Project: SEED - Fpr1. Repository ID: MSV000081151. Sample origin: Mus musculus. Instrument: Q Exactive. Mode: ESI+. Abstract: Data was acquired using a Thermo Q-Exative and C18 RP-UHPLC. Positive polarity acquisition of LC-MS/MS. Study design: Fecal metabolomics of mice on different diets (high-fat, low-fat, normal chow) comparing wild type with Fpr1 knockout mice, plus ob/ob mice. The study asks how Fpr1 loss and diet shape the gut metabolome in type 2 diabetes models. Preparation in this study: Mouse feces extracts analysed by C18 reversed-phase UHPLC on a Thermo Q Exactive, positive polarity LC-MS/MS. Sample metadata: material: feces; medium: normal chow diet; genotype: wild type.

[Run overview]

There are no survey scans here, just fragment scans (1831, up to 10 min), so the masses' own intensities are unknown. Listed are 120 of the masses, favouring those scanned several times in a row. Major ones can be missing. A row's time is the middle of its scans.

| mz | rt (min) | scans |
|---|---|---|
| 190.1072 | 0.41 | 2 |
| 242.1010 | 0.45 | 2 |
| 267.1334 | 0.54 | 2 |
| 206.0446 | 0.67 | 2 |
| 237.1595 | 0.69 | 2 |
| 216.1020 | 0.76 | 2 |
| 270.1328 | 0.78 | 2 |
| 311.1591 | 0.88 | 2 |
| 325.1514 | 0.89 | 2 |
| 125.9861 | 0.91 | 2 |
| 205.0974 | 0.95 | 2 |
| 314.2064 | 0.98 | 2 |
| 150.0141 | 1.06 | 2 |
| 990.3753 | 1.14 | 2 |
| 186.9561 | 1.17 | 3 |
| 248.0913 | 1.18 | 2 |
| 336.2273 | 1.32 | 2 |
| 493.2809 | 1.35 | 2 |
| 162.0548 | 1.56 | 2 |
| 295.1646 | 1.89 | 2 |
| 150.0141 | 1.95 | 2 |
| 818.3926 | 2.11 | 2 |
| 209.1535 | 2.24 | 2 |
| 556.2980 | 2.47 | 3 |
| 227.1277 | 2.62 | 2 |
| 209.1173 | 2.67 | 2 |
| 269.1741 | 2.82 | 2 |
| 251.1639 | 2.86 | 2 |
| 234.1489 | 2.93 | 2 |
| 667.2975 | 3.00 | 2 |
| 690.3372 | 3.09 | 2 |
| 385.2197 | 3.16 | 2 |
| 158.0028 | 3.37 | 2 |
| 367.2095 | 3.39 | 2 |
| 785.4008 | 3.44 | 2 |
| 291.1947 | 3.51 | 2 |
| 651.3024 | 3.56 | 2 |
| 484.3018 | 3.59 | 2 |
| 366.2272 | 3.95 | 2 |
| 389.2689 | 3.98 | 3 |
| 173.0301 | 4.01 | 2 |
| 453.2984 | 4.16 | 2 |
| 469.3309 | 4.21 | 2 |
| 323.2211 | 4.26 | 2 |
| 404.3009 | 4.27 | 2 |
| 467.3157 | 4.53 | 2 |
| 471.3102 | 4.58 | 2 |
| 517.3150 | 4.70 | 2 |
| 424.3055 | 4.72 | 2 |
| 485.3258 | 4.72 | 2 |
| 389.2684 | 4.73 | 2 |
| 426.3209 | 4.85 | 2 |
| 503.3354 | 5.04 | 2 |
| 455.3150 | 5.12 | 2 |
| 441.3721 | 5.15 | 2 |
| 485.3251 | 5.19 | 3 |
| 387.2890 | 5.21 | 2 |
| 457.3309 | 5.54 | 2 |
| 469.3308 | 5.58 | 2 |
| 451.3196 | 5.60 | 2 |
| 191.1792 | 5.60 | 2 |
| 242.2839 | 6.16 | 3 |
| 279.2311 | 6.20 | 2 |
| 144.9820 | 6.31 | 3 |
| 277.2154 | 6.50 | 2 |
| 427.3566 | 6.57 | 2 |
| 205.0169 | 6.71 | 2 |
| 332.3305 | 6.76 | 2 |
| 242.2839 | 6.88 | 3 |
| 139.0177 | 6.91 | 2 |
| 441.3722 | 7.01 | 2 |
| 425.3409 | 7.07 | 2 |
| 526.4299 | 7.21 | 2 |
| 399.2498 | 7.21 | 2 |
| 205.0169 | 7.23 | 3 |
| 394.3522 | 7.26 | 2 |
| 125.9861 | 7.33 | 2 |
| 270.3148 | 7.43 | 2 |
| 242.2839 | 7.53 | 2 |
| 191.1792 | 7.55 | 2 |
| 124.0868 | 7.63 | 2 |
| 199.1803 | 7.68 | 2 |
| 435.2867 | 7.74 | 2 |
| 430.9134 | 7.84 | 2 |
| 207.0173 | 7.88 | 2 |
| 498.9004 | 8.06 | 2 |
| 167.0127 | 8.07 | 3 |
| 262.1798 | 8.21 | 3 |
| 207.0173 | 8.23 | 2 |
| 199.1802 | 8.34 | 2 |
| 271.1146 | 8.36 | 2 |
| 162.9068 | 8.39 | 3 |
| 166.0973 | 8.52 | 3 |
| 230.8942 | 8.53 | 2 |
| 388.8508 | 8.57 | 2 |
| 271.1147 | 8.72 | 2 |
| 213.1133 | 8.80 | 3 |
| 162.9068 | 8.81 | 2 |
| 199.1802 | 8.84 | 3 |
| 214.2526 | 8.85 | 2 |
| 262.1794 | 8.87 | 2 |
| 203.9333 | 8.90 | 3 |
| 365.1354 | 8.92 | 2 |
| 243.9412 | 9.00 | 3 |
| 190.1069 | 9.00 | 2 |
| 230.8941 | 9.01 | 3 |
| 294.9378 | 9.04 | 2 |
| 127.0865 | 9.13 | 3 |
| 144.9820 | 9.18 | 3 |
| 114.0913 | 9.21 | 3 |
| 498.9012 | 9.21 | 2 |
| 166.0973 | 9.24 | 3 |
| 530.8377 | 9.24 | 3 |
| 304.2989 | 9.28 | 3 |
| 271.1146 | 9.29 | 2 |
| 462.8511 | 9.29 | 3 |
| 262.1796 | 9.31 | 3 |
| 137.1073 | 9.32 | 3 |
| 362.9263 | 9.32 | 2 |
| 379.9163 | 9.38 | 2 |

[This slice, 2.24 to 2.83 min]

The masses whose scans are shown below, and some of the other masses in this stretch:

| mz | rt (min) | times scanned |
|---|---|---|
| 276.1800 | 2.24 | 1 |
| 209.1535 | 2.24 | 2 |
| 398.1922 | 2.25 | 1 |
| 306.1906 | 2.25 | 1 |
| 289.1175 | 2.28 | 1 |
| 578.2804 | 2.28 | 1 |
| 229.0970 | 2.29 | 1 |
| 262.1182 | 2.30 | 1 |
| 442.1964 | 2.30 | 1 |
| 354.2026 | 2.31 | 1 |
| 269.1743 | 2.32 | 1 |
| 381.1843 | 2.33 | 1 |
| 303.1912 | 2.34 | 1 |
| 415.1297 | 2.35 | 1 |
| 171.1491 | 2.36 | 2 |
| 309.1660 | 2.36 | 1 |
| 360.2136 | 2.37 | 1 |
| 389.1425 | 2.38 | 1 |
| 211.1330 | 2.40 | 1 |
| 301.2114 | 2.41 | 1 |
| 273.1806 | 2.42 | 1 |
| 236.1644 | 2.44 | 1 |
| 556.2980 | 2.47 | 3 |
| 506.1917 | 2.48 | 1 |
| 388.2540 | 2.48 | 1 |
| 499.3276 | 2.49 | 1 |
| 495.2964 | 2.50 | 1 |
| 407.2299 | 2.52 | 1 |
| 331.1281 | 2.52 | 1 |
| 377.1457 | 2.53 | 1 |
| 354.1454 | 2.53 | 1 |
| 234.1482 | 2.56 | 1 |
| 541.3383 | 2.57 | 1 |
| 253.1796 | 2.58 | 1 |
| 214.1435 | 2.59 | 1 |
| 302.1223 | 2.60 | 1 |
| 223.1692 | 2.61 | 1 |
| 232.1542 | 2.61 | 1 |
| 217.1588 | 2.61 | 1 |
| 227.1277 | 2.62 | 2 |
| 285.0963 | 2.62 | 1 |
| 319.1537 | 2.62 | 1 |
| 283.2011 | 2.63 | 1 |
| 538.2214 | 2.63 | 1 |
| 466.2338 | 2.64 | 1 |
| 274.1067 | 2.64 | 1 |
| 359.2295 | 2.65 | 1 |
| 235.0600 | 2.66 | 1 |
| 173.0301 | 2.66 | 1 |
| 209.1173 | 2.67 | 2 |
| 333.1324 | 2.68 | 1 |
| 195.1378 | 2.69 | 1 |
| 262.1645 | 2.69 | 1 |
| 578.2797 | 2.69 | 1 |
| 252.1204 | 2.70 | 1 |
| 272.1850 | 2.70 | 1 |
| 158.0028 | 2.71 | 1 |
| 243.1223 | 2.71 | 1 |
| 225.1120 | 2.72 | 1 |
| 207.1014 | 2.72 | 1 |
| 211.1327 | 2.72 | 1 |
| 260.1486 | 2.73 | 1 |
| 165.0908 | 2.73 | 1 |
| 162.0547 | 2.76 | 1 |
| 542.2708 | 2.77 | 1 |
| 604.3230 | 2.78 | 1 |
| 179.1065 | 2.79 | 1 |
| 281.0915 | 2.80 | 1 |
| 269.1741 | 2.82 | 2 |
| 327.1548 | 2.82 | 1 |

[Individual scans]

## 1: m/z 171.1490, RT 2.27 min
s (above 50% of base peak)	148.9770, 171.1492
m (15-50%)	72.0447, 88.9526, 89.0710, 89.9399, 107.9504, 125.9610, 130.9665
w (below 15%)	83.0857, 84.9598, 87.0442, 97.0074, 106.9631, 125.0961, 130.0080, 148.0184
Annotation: Best ion formula, uncertain: C9H19N2O+. Much of the strong signal is not assigned to this ion.

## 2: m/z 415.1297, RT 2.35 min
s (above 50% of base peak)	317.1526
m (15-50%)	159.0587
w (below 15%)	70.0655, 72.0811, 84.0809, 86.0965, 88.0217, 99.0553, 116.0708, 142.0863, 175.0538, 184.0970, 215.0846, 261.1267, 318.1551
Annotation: Likely CCC(=O)SCCNC(=O)CCNC(=O)C(O)C(C)(C)COP(=O)(O)O (C14H27N2O8PS, [M+H]+). Class: Carboxylic acids and derivatives.
Annotated peaks: 70.0655 = C4H8N+; 72.0811 = C4H10N+; 84.0809 = C5H10N+; 86.0965 = C5H12N+; 88.0217 = C3H6NS+; 99.0553 = C4H7N2O+; 116.0708 = C5H10NO2+; 142.0863 = C7H12NO2+; 159.0587 = C6H11N2OS+; 184.0970 = C9H14NO3+; 215.0846 = C9H15N2O2S+; 261.1267 = C11H21N2O3S+; 317.1526 = C14H25N2O4S+ from *CC(C)(C)C(O)C(=O)NCCC(=O)NCCSC(=O)CC
Ranked candidates for C14H27N2O8PS [M+H]+: CCC(=O)SCCNC(=O)CCNC(=O)C(O)C(C)(C)COP(=O)(O)O: 0.74; none of these: 0.26

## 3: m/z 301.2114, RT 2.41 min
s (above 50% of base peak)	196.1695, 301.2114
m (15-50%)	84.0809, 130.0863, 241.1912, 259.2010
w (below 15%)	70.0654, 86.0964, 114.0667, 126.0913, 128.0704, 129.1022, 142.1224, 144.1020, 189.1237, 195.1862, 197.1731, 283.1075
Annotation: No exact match. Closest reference: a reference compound, CCCNCCCCC(NC(C)=O)C(=O)O ([M+H]+ 231.1703), shifted by +70.0419 (+C4H6O). That gives C15H28N2O4 ([M+H]+). Treat the relationship as a lead only.
Annotated peaks: 84.0809 = C5H10N+; 86.0964 = C5H12N+; 126.0913 = C7H12NO+; 130.0863 = C6H12NO2+; 196.1695 = C12H22NO+; 241.1912 = C13H25N2O2+ (loss of C2H4O2); 259.2010 = C13H27N2O3+ (loss of C2H2O); 301.2114 = precursor

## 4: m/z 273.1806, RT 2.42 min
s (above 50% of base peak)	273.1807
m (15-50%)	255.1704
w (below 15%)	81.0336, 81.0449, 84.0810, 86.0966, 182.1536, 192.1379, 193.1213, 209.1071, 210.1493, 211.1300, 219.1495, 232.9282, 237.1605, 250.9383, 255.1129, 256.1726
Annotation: Ion C13H25N2O4+, likely [M+H]+ of C13H24N2O4; structure open.
Annotated peaks: 81.0336 = C5H5O+; 81.0449 = C4H5N2+; 84.0810 = C5H10N+; 86.0966 = C5H12N+; 182.1536 = C11H20NO+ (loss of C2H5NO3); 192.1379 = C12H18NO+; 193.1213 = C12H17O2+; 210.1493 = C12H20NO2+ (loss of CH5NO2); 219.1495 = C13H19N2O+ (loss of 3 H2O); 237.1605 = C13H21N2O2+ (loss of 2 H2O); 255.1704 = C13H23N2O3+ (loss of H2O); 273.1807 = precursor

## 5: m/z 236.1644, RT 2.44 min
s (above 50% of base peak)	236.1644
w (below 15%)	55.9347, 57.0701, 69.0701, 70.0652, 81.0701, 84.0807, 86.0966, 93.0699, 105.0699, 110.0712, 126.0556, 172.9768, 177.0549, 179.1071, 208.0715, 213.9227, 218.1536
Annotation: Best ion formula, uncertain: C14H22NO2+.
Annotated peaks: 57.0701 = C4H9+; 69.0701 = C5H9+; 70.0652 = C4H8N+; 81.0701 = C6H9+; 84.0807 = C5H10N+; 86.0966 = C5H12N+; 93.0699 = C7H9+; 105.0699 = C8H9+; 126.0556 = C6H8NO2+; 179.1071 = C11H15O2+ (loss of C3H7N); 218.1536 = C14H20NO+ (loss of H2O); 236.1644 = precursor

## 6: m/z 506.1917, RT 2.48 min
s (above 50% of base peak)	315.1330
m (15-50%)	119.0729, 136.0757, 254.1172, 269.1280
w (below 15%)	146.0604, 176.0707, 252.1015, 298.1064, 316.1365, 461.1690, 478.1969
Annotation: Ion C27H28N3O7+, likely [M+H]+ of C27H27N3O7; structure open.
Annotated peaks: 119.0729 = C8H9N+•; 136.0757 = C8H10NO+; 146.0604 = C9H8NO+; 176.0707 = C10H10NO2+; 252.1015 = C16H14NO2+; 254.1172 = C16H16NO2+; 269.1280 = C16H17N2O2+; 298.1064 = C17H16NO4+; 315.1330 = C17H19N2O4+; 461.1690 = C26H25N2O6+ (loss of CH3NO); 478.1969 = C26H28N3O6+ (loss of CO)
Ranked candidates for C27H27N3O7 [M+H]+: NC1Cc2ccc(O)c(c2)Oc2ccc(cc2)CC(C(=O)O)NC(=O)C(Cc2ccc(O)cc2)NC1=O (in silico): 0.14; NC1Cc2ccc(cc2)Oc2cc(ccc2O)CC(C(=O)O)N=C(O)C(Cc2ccc(O)cc2)N=C1O (in silico): 0.03; none of these: 0.83

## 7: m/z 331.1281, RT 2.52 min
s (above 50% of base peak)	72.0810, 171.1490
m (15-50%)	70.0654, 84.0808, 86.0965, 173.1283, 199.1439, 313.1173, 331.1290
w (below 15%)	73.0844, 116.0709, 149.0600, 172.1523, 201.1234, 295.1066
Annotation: Level 4: C17H18N2O5 | [M+H]+.
Annotated peaks: 70.0654 = C4H8N+; 72.0810 = C4H10N+; 84.0808 = C5H10N+; 86.0965 = C5H12N+; 116.0709 = C5H10NO2+; 149.0600 = C9H9O2+; 295.1066 = C17H15N2O3+ (loss of 2 H2O); 313.1173 = C17H17N2O4+ (loss of H2O); 331.1290 = precursor

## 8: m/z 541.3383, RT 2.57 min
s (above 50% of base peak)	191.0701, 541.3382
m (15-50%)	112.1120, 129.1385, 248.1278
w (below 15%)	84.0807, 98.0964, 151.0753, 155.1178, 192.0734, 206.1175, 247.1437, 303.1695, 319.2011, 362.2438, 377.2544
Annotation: Ion C30H45N4O5+, likely [M+H]+ of C30H44N4O5; structure open.
Annotated peaks: 84.0807 = C5H10N+; 98.0964 = C6H12N+; 112.1120 = C7H14N+; 129.1385 = C7H17N2+; 151.0753 = C9H11O2+; 155.1178 = C8H15N2O+; 191.0701 = C11H11O3+; 206.1175 = C12H16NO2+; 247.1437 = C14H19N2O2+; 248.1278 = C14H18NO3+; 303.1695 = C17H23N2O3+; 319.2011 = C18H27N2O3+; 362.2438 = C20H32N3O3+; 377.2544 = C20H33N4O3+; 541.3382 = precursor

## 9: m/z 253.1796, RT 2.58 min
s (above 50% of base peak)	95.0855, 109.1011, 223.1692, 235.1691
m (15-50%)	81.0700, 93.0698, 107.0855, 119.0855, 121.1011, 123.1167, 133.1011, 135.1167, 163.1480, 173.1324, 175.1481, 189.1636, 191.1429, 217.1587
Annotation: Ion C15H25O3+, likely [M+H]+ of C15H24O3; structure open.
Annotated peaks: 81.0700 = C6H9+; 93.0698 = C7H9+; 95.0855 = C7H11+; 107.0855 = C8H11+; 109.1011 = C8H13+; 119.0855 = C9H11+; 121.1011 = C9H13+; 123.1167 = C9H15+; 133.1011 = C10H13+; 135.1167 = C10H15+; 163.1480 = C12H19+ (loss of C3H6O3); 173.1324 = C13H17+; 175.1481 = C13H19+ (loss of C2H6O3); 189.1636 = C14H21+ (loss of CH2O2 + H2O); 191.1429 = C13H19O+ (loss of C2H6O2); 217.1587 = C15H21O+ (loss of 2 H2O); 223.1692 = C14H23O2+ (loss of CH2O); 235.1691 = C15H23O2+ (loss of H2O)

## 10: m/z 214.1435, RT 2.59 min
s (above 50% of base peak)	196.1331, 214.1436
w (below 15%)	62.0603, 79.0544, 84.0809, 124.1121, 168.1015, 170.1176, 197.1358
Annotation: Ion formula C11H20NO3+; adduct and structure open.
Annotated peaks: 62.0603 = C2H8NO+; 79.0544 = C6H7+; 84.0809 = C5H10N+; 124.1121 = C8H14N+ (loss of C3H6O3); 168.1015 = C9H14NO2+ (loss of C2H6O); 170.1176 = C9H16NO2+ (loss of C2H4O); 196.1331 = C11H18NO2+ (loss of H2O); 214.1436 = precursor

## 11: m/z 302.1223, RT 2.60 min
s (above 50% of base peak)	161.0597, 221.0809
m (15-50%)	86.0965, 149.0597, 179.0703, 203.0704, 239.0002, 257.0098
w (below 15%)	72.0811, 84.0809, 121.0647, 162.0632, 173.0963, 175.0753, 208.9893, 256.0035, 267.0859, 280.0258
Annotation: Ion formula C13H20NO7+; adduct and structure open.
Annotated peaks: 121.0647 = C8H9O+; 149.0597 = C9H9O2+; 161.0597 = C10H9O2+; 173.0963 = C12H13O+; 175.0753 = C11H11O2+; 179.0703 = C10H11O3+; 203.0704 = C12H11O3+; 221.0809 = C12H13O4+; 267.0859 = C13H15O6+ (loss of H2O + NH3)

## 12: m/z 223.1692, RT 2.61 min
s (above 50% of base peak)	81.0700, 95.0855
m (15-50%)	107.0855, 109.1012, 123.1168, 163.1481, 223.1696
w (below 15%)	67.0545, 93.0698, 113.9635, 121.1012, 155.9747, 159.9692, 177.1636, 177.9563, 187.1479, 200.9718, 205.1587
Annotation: Ion formula C14H23O2+; adduct and structure open.
Annotated peaks: 67.0545 = C5H7+; 81.0700 = C6H9+; 93.0698 = C7H9+; 95.0855 = C7H11+; 107.0855 = C8H11+; 109.1012 = C8H13+; 121.1012 = C9H13+; 123.1168 = C9H15+; 163.1481 = C12H19+ (loss of C2H4O2); 177.1636 = C13H21+ (loss of CH2O2); 187.1479 = C14H19+ (loss of 2 H2O); 205.1587 = C14H21O+ (loss of H2O); 223.1696 = precursor

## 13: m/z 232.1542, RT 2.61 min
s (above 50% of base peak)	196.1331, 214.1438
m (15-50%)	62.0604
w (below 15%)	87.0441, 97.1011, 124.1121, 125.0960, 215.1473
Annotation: Ion formula C11H22NO4+; adduct and structure open. Class: Hydroxy acids and derivatives.
Annotated peaks: 62.0604 = C2H8NO+; 87.0441 = C4H7O2+; 97.1011 = C7H13+; 124.1121 = C8H14N+; 125.0960 = C8H13O+; 196.1331 = C11H18NO2+ (loss of 2 H2O); 214.1438 = C11H20NO3+ (loss of H2O)

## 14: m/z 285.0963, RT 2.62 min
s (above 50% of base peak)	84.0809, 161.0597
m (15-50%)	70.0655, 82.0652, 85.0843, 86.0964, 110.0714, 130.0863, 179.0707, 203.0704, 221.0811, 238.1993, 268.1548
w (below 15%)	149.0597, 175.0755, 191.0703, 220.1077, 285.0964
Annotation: Precursor loses CH2O2 + H2O to 221.0811. Small ions: 130.0863 C6H12NO2+, 110.0714 C5H8N3+, 84.0809 C5H10N+, 82.0652 C5H8N+, 70.0655 C4H8N+.

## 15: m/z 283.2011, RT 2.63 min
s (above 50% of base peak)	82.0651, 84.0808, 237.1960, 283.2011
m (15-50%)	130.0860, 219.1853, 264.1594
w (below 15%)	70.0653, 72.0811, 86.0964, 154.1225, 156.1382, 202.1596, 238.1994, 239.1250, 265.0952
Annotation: Ion formula C15H27N2O3+; adduct and structure open. Class: Carboxylic acids and derivatives.
Annotated peaks: 70.0653 = C4H8N+; 72.0811 = C4H10N+; 82.0651 = C5H8N+; 84.0808 = C5H10N+; 86.0964 = C5H12N+; 130.0860 = C6H12NO2+; 154.1225 = C9H16NO+; 156.1382 = C9H18NO+; 202.1596 = C14H20N+; 219.1853 = C14H23N2+ (loss of CH2O2 + H2O); 237.1960 = C14H25N2O+ (loss of CH2O2); 283.2011 = precursor

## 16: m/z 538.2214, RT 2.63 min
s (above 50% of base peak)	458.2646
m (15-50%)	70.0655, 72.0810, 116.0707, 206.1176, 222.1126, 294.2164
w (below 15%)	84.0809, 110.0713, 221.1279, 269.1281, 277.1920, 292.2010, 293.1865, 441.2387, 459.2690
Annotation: Ion C25H36N3O8S+, likely [M+H]+ of C25H35N3O8S; structure open.
Annotated peaks: 70.0655 = C4H8N+; 72.0810 = C4H10N+; 84.0809 = C5H10N+; 110.0713 = C5H8N3+; 116.0707 = C5H10NO2+; 206.1176 = C12H16NO2+; 221.1279 = C12H17N2O2+; 222.1126 = C12H16NO3+; 269.1281 = C16H17N2O2+; 277.1920 = C16H25N2O2+; 292.2010 = C16H26N3O2+; 293.1865 = C16H25N2O3+; 294.2164 = C16H28N3O2+; 441.2387 = C25H33N2O5+ (loss of H3NO3S); 458.2646 = C25H36N3O5+ (loss of SO3)

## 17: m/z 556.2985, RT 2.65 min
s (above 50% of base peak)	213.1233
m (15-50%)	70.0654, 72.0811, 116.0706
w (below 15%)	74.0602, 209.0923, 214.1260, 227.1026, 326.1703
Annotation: Ion C25H42N5O9+, likely [M+H]+ of C25H41N5O9; structure open. Class: Polypeptides.
Annotated peaks: 70.0654 = C4H8N+; 72.0811 = C4H10N+; 74.0602 = C3H8NO+; 116.0706 = C5H10NO2+; 209.0923 = C10H13N2O3+; 213.1233 = C10H17N2O3+; 227.1026 = C10H15N2O4+; 326.1703 = C15H24N3O5+
Ranked candidates for C25H41N5O9 [M+H]+: CC(=O)NC(C(=O)NC(C(=O)NC(C(=O)N1CCCC1C(=O)N1CCCC1C(=O)O)C(C)C)C(C)O)C(C)O (in silico): 0.20; none of these: 0.80

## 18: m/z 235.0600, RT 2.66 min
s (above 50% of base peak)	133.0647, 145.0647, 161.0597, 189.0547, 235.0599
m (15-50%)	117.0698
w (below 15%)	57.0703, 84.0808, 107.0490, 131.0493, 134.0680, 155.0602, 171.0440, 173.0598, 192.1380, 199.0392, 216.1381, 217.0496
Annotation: Ion C12H11O5+, likely [M+H]+ of C12H10O5; structure open.
Annotated peaks: 107.0490 = C7H7O+; 117.0698 = C9H9+; 131.0493 = C9H7O+; 133.0647 = C9H9O+; 145.0647 = C10H9O+ (loss of C2H2O4); 161.0597 = C10H9O2+ (loss of C2H2O3); 171.0440 = C11H7O2+ (loss of CH2O2 + H2O); 173.0598 = C11H9O2+ (loss of CH2O3); 189.0547 = C11H9O3+ (loss of CH2O2); 199.0392 = C12H7O3+ (loss of 2 H2O); 217.0496 = C12H9O4+ (loss of H2O); 235.0599 = precursor

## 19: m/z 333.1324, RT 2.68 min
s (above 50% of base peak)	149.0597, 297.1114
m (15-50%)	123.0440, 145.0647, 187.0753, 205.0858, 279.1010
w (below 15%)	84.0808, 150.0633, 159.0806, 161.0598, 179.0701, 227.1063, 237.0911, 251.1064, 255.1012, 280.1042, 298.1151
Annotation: Ion formula C18H21O6+; adduct and structure open.
Annotated peaks: 123.0440 = C7H7O2+; 145.0647 = C10H9O+; 149.0597 = C9H9O2+; 159.0806 = C11H11O+; 161.0598 = C10H9O2+; 179.0701 = C10H11O3+; 187.0753 = C12H11O2+; 205.0858 = C12H13O3+; 227.1063 = C15H15O2+; 237.0911 = C16H13O2+; 251.1064 = C17H15O2+; 255.1012 = C16H15O3+ (loss of C2H6O3); 279.1010 = C18H15O3+ (loss of 3 H2O); 297.1114 = C18H17O4+ (loss of 2 H2O)

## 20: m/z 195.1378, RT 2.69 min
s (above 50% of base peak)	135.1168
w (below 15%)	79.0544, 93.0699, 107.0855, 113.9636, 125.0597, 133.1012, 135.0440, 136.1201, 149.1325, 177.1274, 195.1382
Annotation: Ion formula C12H19O2+; adduct and structure open.
Annotated peaks: 79.0544 = C6H7+; 93.0699 = C7H9+; 107.0855 = C8H11+ (loss of C4H8O2); 125.0597 = C7H9O2+ (loss of C5H10); 133.1012 = C10H13+ (loss of C2H6O2); 135.1168 = C10H15+ (loss of C2H4O2); 149.1325 = C11H17+ (loss of CH2O2); 177.1274 = C12H17O+ (loss of H2O); 195.1382 = precursor

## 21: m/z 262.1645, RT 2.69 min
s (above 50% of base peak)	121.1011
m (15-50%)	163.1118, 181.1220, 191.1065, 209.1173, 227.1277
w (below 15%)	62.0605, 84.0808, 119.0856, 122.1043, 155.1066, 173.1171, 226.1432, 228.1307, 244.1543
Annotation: Ion formula C12H24NO5+; adduct and structure open.
Annotated peaks: 119.0856 = C9H11+; 121.1011 = C9H13+; 155.1066 = C9H15O2+; 163.1118 = C11H15O+; 173.1171 = C9H17O3+ (loss of C3H7NO2); 181.1220 = C11H17O2+; 191.1065 = C12H15O2+; 209.1173 = C12H17O3+ (loss of 2 H2O + NH3); 226.1432 = C12H20NO3+ (loss of 2 H2O); 227.1277 = C12H19O4+ (loss of H2O + NH3); 244.1543 = C12H22NO4+ (loss of H2O)

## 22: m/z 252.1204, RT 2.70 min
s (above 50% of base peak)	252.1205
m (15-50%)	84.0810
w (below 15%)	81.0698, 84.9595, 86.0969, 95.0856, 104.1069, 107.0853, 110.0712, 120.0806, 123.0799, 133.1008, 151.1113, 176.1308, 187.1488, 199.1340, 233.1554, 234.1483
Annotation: Ion C11H19NNaO4+, likely [M+Na]+ of C11H19NO4; structure open. Class: Carboxylic acids and derivatives. This ion alone may not settle the call.
Annotated peaks: 81.0698 = C6H9+; 84.0810 = C5H10N+; 86.0969 = C5H12N+; 95.0856 = C7H11+; 104.1069 = C5H14NO+; 107.0853 = C8H11+; 120.0806 = C8H10N+; 123.0799 = C8H11O+; 133.1008 = C10H13+; 151.1113 = C10H15O+; 252.1205 = precursor

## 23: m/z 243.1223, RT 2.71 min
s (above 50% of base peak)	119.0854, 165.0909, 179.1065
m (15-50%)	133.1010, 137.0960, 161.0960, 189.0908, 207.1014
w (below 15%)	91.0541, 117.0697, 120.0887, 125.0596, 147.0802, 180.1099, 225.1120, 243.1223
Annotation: Ion formula C12H19O5+; adduct and structure open.
Annotated peaks: 91.0541 = C7H7+; 117.0697 = C9H9+; 119.0854 = C9H11+; 125.0596 = C7H9O2+; 133.1010 = C10H13+; 137.0960 = C9H13O+; 147.0802 = C10H11O+; 161.0960 = C11H13O+; 165.0909 = C10H13O2+ (loss of C2H6O3); 179.1065 = C11H15O2+ (loss of CH2O2 + H2O); 189.0908 = C12H13O2+ (loss of 3 H2O); 207.1014 = C12H15O3+ (loss of 2 H2O); 225.1120 = C12H17O4+ (loss of H2O); 243.1223 = precursor

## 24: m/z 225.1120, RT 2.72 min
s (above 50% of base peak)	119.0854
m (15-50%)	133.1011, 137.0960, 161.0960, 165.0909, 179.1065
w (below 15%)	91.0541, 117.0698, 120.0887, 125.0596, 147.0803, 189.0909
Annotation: Ion formula C12H17O4+; adduct and structure open.
Annotated peaks: 91.0541 = C7H7+; 117.0698 = C9H9+; 119.0854 = C9H11+; 125.0596 = C7H9O2+; 133.1011 = C10H13+ (loss of C2H4O4); 137.0960 = C9H13O+ (loss of C3H4O3); 147.0803 = C10H11O+ (loss of C2H6O3); 161.0960 = C11H13O+ (loss of CH2O2 + H2O); 165.0909 = C10H13O2+ (loss of C2H4O2); 179.1065 = C11H15O2+ (loss of CH2O2); 189.0909 = C12H13O2+ (loss of 2 H2O)

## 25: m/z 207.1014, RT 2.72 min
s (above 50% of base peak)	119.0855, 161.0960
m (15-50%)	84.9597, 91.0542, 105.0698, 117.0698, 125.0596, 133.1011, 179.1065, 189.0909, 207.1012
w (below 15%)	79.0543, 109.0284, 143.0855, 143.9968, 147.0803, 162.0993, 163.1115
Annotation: Ion formula C12H15O3+; adduct and structure open.
Annotated peaks: 79.0543 = C6H7+; 91.0542 = C7H7+; 105.0698 = C8H9+; 109.0284 = C6H5O2+ (loss of C6H10O); 117.0698 = C9H9+ (loss of C3H6O3); 119.0855 = C9H11+ (loss of C3H4O3); 125.0596 = C7H9O2+ (loss of C5H6O); 133.1011 = C10H13+ (loss of C2H2O3); 143.0855 = C11H11+ (loss of CH2O2 + H2O); 147.0803 = C10H11O+ (loss of C2H4O2); 161.0960 = C11H13O+ (loss of CH2O2); 163.1115 = C11H15O+ (loss of CO2); 179.1065 = C11H15O2+ (loss of CO); 189.0909 = C12H13O2+ (loss of H2O); 207.1012 = precursor

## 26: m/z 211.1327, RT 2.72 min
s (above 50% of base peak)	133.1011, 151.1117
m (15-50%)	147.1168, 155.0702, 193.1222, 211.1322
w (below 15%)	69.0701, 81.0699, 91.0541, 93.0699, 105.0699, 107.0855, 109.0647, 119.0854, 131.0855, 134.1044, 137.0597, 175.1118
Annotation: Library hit: Jasmonic acid; C12H18O3; [M+H]+; CCC=CCC1C(=O)CCC1CC(=O)O. Class: Fatty Acyls.
Annotated peaks: 69.0701 = C5H9+ from *CC=CCC; 81.0699 = C6H9+; 91.0541 = C7H7+; 93.0699 = C7H9+; 105.0699 = C8H9+; 107.0855 = C8H11+; 109.0647 = C7H9O+; 119.0854 = C9H11+ (loss of C3H8O3); 131.0855 = C10H11+; 133.1011 = C10H13+ (loss of C2H6O3); 137.0597 = C8H9O2+ (loss of C4H10O); 147.1168 = C11H15+ (loss of CH2O2 + H2O); 151.1117 = C10H15O+ from *C1CCC(=O)C1CC=CCC; 155.0702 = C8H11O3+ from *CC1C(=O)CCC1CC(=O)O; 175.1118 = C12H15O+ (loss of 2 H2O); 193.1222 = C12H17O2+ (loss of H2O); 211.1322 = precursor

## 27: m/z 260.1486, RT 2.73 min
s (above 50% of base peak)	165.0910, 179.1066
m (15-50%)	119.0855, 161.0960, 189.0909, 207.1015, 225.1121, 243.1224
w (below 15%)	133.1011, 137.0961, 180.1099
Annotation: Ion C12H22NO5+, likely [M+NH4]+ of C12H18O5; structure open.
Annotated peaks: 119.0855 = C9H11+; 133.1011 = C10H13+; 137.0961 = C9H13O+; 161.0960 = C11H13O+; 165.0910 = C10H13O2+; 179.1066 = C11H15O2+; 189.0909 = C12H13O2+; 207.1015 = C12H15O3+ (loss of 2 H2O + NH3); 225.1121 = C12H17O4+ (loss of H2O + NH3); 243.1224 = C12H19O5+ (loss of NH3)

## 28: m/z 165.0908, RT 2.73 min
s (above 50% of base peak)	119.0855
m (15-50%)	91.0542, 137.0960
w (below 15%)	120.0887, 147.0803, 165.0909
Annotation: Ion formula C10H13O2+; adduct and structure open.
Annotated peaks: 91.0542 = C7H7+ (loss of C3H6O2); 119.0855 = C9H11+ (loss of CH2O2); 137.0960 = C9H13O+ (loss of CO); 147.0803 = C10H11O+ (loss of H2O); 165.0909 = precursor

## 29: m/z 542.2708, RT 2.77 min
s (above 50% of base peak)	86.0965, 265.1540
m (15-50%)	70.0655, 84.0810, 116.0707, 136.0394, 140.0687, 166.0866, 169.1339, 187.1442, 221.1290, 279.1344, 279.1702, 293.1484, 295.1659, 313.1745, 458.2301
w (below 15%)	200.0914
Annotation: Ion C25H40N3O10+, likely [M+H]+ of C25H39N3O10; structure open. Class: Carboxylic acids and derivatives.
Annotated peaks: 70.0655 = C4H8N+; 84.0810 = C5H10N+; 86.0965 = C5H12N+; 116.0707 = C5H10NO2+; 136.0394 = C7H6NO2+; 166.0866 = C9H12NO2+; 169.1339 = C9H17N2O+; 187.1442 = C9H19N2O2+; 200.0914 = C9H14NO4+; 221.1290 = C12H17N2O2+; 265.1540 = C14H21N2O3+; 279.1344 = C14H19N2O4+; 279.1702 = C15H23N2O3+; 293.1484 = C15H21N2O4+; 295.1659 = C15H23N2O4+; 313.1745 = C15H25N2O5+; 458.2301 = C24H32N3O6+
Ranked candidates for C25H39N3O10 [M+H]+: CC(C)CC(NC(=O)C(NCC(=O)C(O)C(O)C(O)CO)C(C)O)C(=O)NC(Cc1ccccc1)C(=O)O (in silico): 0.16; CCC(C)C(NC(=O)C(NCC(=O)C(O)C(O)C(O)CO)C(C)O)C(=O)NC(Cc1ccccc1)C(=O)O (in silico): 0.03; none of these: 0.81

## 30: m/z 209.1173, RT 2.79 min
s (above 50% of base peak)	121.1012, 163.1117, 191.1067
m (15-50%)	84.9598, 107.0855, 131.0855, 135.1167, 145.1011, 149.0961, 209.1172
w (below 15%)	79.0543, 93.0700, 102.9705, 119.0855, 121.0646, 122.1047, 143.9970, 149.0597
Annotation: Ion formula C12H17O3+; adduct and structure open.
Annotated peaks: 79.0543 = C6H7+; 93.0700 = C7H9+; 107.0855 = C8H11+; 119.0855 = C9H11+ (loss of C3H6O3); 121.0646 = C8H9O+ (loss of C4H8O2); 121.1012 = C9H13+ (loss of C3H4O3); 131.0855 = C10H11+ (loss of C2H6O3); 135.1167 = C10H15+ (loss of C2H2O3); 145.1011 = C11H13+ (loss of CH2O2 + H2O); 149.0597 = C9H9O2+ (loss of C3H8O); 149.0961 = C10H13O+ (loss of C2H4O2); 163.1117 = C11H15O+ (loss of CH2O2); 191.1067 = C12H15O2+ (loss of H2O); 209.1172 = precursor

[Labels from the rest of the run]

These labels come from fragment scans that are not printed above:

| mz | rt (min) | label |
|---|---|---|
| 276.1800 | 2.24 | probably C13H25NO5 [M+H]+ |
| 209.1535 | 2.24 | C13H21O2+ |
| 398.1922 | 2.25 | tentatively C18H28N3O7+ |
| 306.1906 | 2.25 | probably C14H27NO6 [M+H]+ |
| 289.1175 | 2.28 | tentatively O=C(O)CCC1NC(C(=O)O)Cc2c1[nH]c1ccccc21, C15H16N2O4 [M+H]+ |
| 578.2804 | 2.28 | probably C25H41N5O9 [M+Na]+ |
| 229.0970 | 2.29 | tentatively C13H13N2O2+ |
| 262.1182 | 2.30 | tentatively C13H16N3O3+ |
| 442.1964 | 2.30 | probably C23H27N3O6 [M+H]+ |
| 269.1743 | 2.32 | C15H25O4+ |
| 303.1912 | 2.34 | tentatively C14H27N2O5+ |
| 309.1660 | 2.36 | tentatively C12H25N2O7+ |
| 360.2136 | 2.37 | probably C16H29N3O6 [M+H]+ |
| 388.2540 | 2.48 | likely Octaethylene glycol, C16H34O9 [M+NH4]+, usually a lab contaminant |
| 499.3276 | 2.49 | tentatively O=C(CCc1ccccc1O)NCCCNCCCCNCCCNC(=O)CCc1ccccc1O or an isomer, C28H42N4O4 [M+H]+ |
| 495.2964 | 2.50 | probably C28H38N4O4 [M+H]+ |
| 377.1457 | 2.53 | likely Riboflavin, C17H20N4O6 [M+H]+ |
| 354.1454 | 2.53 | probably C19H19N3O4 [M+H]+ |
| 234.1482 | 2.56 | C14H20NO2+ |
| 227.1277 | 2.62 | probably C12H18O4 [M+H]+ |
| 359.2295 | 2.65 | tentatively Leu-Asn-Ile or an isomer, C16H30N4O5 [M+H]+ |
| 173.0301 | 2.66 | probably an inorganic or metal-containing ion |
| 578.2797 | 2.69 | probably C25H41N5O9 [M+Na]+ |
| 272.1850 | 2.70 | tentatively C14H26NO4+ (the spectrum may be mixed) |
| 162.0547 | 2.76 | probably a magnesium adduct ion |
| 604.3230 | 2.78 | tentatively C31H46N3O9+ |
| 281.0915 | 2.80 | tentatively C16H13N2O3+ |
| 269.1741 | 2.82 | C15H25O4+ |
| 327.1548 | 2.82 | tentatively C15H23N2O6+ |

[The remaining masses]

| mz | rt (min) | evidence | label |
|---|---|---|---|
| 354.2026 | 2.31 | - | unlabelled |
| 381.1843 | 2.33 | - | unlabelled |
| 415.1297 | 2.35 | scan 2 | likely CCC(=O)SCCNC(=O)CCNC(=O)C(O)C(C)(C)COP(=O)(O)O, C14H27N2O8PS [M+H]+ |
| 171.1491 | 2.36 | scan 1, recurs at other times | tentatively C9H19N2O+ (the spectrum may be mixed) (perhaps background, or a peak's tail) |
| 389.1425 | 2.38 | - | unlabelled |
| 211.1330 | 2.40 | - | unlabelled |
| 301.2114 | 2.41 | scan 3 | probably C15H28N2O4 [M+H]+ |
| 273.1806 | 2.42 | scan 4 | probably C13H24N2O4 [M+H]+ |
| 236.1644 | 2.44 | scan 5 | tentatively C14H22NO2+ |
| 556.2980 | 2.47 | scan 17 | probably C25H41N5O9 [M+H]+ |
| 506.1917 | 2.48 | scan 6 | probably C27H27N3O7 [M+H]+ |
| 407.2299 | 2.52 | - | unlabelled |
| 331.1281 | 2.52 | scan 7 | probably C17H18N2O5 [M+H]+ |
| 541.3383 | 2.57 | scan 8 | probably C30H44N4O5 [M+H]+ |
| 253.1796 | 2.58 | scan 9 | probably C15H24O3 [M+H]+ |
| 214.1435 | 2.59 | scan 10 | C11H20NO3+ |
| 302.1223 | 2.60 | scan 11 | C13H20NO7+ |
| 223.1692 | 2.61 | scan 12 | C14H23O2+ |
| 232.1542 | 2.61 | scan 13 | C11H22NO4+ |
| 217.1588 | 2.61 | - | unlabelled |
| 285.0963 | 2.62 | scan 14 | unlabelled |
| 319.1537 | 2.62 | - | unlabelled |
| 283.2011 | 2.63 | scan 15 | C15H27N2O3+ |
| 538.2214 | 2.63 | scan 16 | probably C25H35N3O8S [M+H]+ |
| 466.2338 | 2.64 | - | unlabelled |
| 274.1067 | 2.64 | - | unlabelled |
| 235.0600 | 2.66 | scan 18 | probably C12H10O5 [M+H]+ |
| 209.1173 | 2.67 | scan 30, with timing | probably [M+H-H2O]+ of the molecule that gives 227.1277 (C12H18O4) |
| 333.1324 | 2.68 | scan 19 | C18H21O6+ |
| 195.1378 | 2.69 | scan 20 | C12H19O2+ |
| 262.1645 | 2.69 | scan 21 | C12H24NO5+ |
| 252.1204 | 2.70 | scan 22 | probably C11H19NO4 [M+Na]+ |
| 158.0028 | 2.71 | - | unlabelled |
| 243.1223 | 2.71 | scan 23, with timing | probably [M+H]+ of the molecule that gives 260.1486 (C12H18O5) |
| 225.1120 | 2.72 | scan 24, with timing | probably [M+H-H2O]+ of the molecule that gives 260.1486 (C12H18O5) |
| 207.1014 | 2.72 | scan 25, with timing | probably [M+H-2H2O]+ of the molecule that gives 260.1486 (C12H18O5) |
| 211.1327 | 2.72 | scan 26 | putatively Jasmonic acid, C12H18O3 [M+H]+ |
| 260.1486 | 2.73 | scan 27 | probably C12H18O5 [M+NH4]+ |
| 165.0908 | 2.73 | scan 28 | C10H13O2+ |
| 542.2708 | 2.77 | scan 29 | probably C25H39N3O10 [M+H]+ |
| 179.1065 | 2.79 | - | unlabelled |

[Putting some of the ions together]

- At 2.62 min, 2 masses probably come from one molecule, C12H18O4: 227.1277 [M+H]+ and 209.1173 [M+H-H2O]+.
- At 2.73 min, 4 masses probably come from one molecule, C12H18O5: 260.1486 [M+NH4]+, 243.1223 [M+H]+, 225.1120 [M+H-H2O]+ and 207.1014 [M+H-2H2O]+.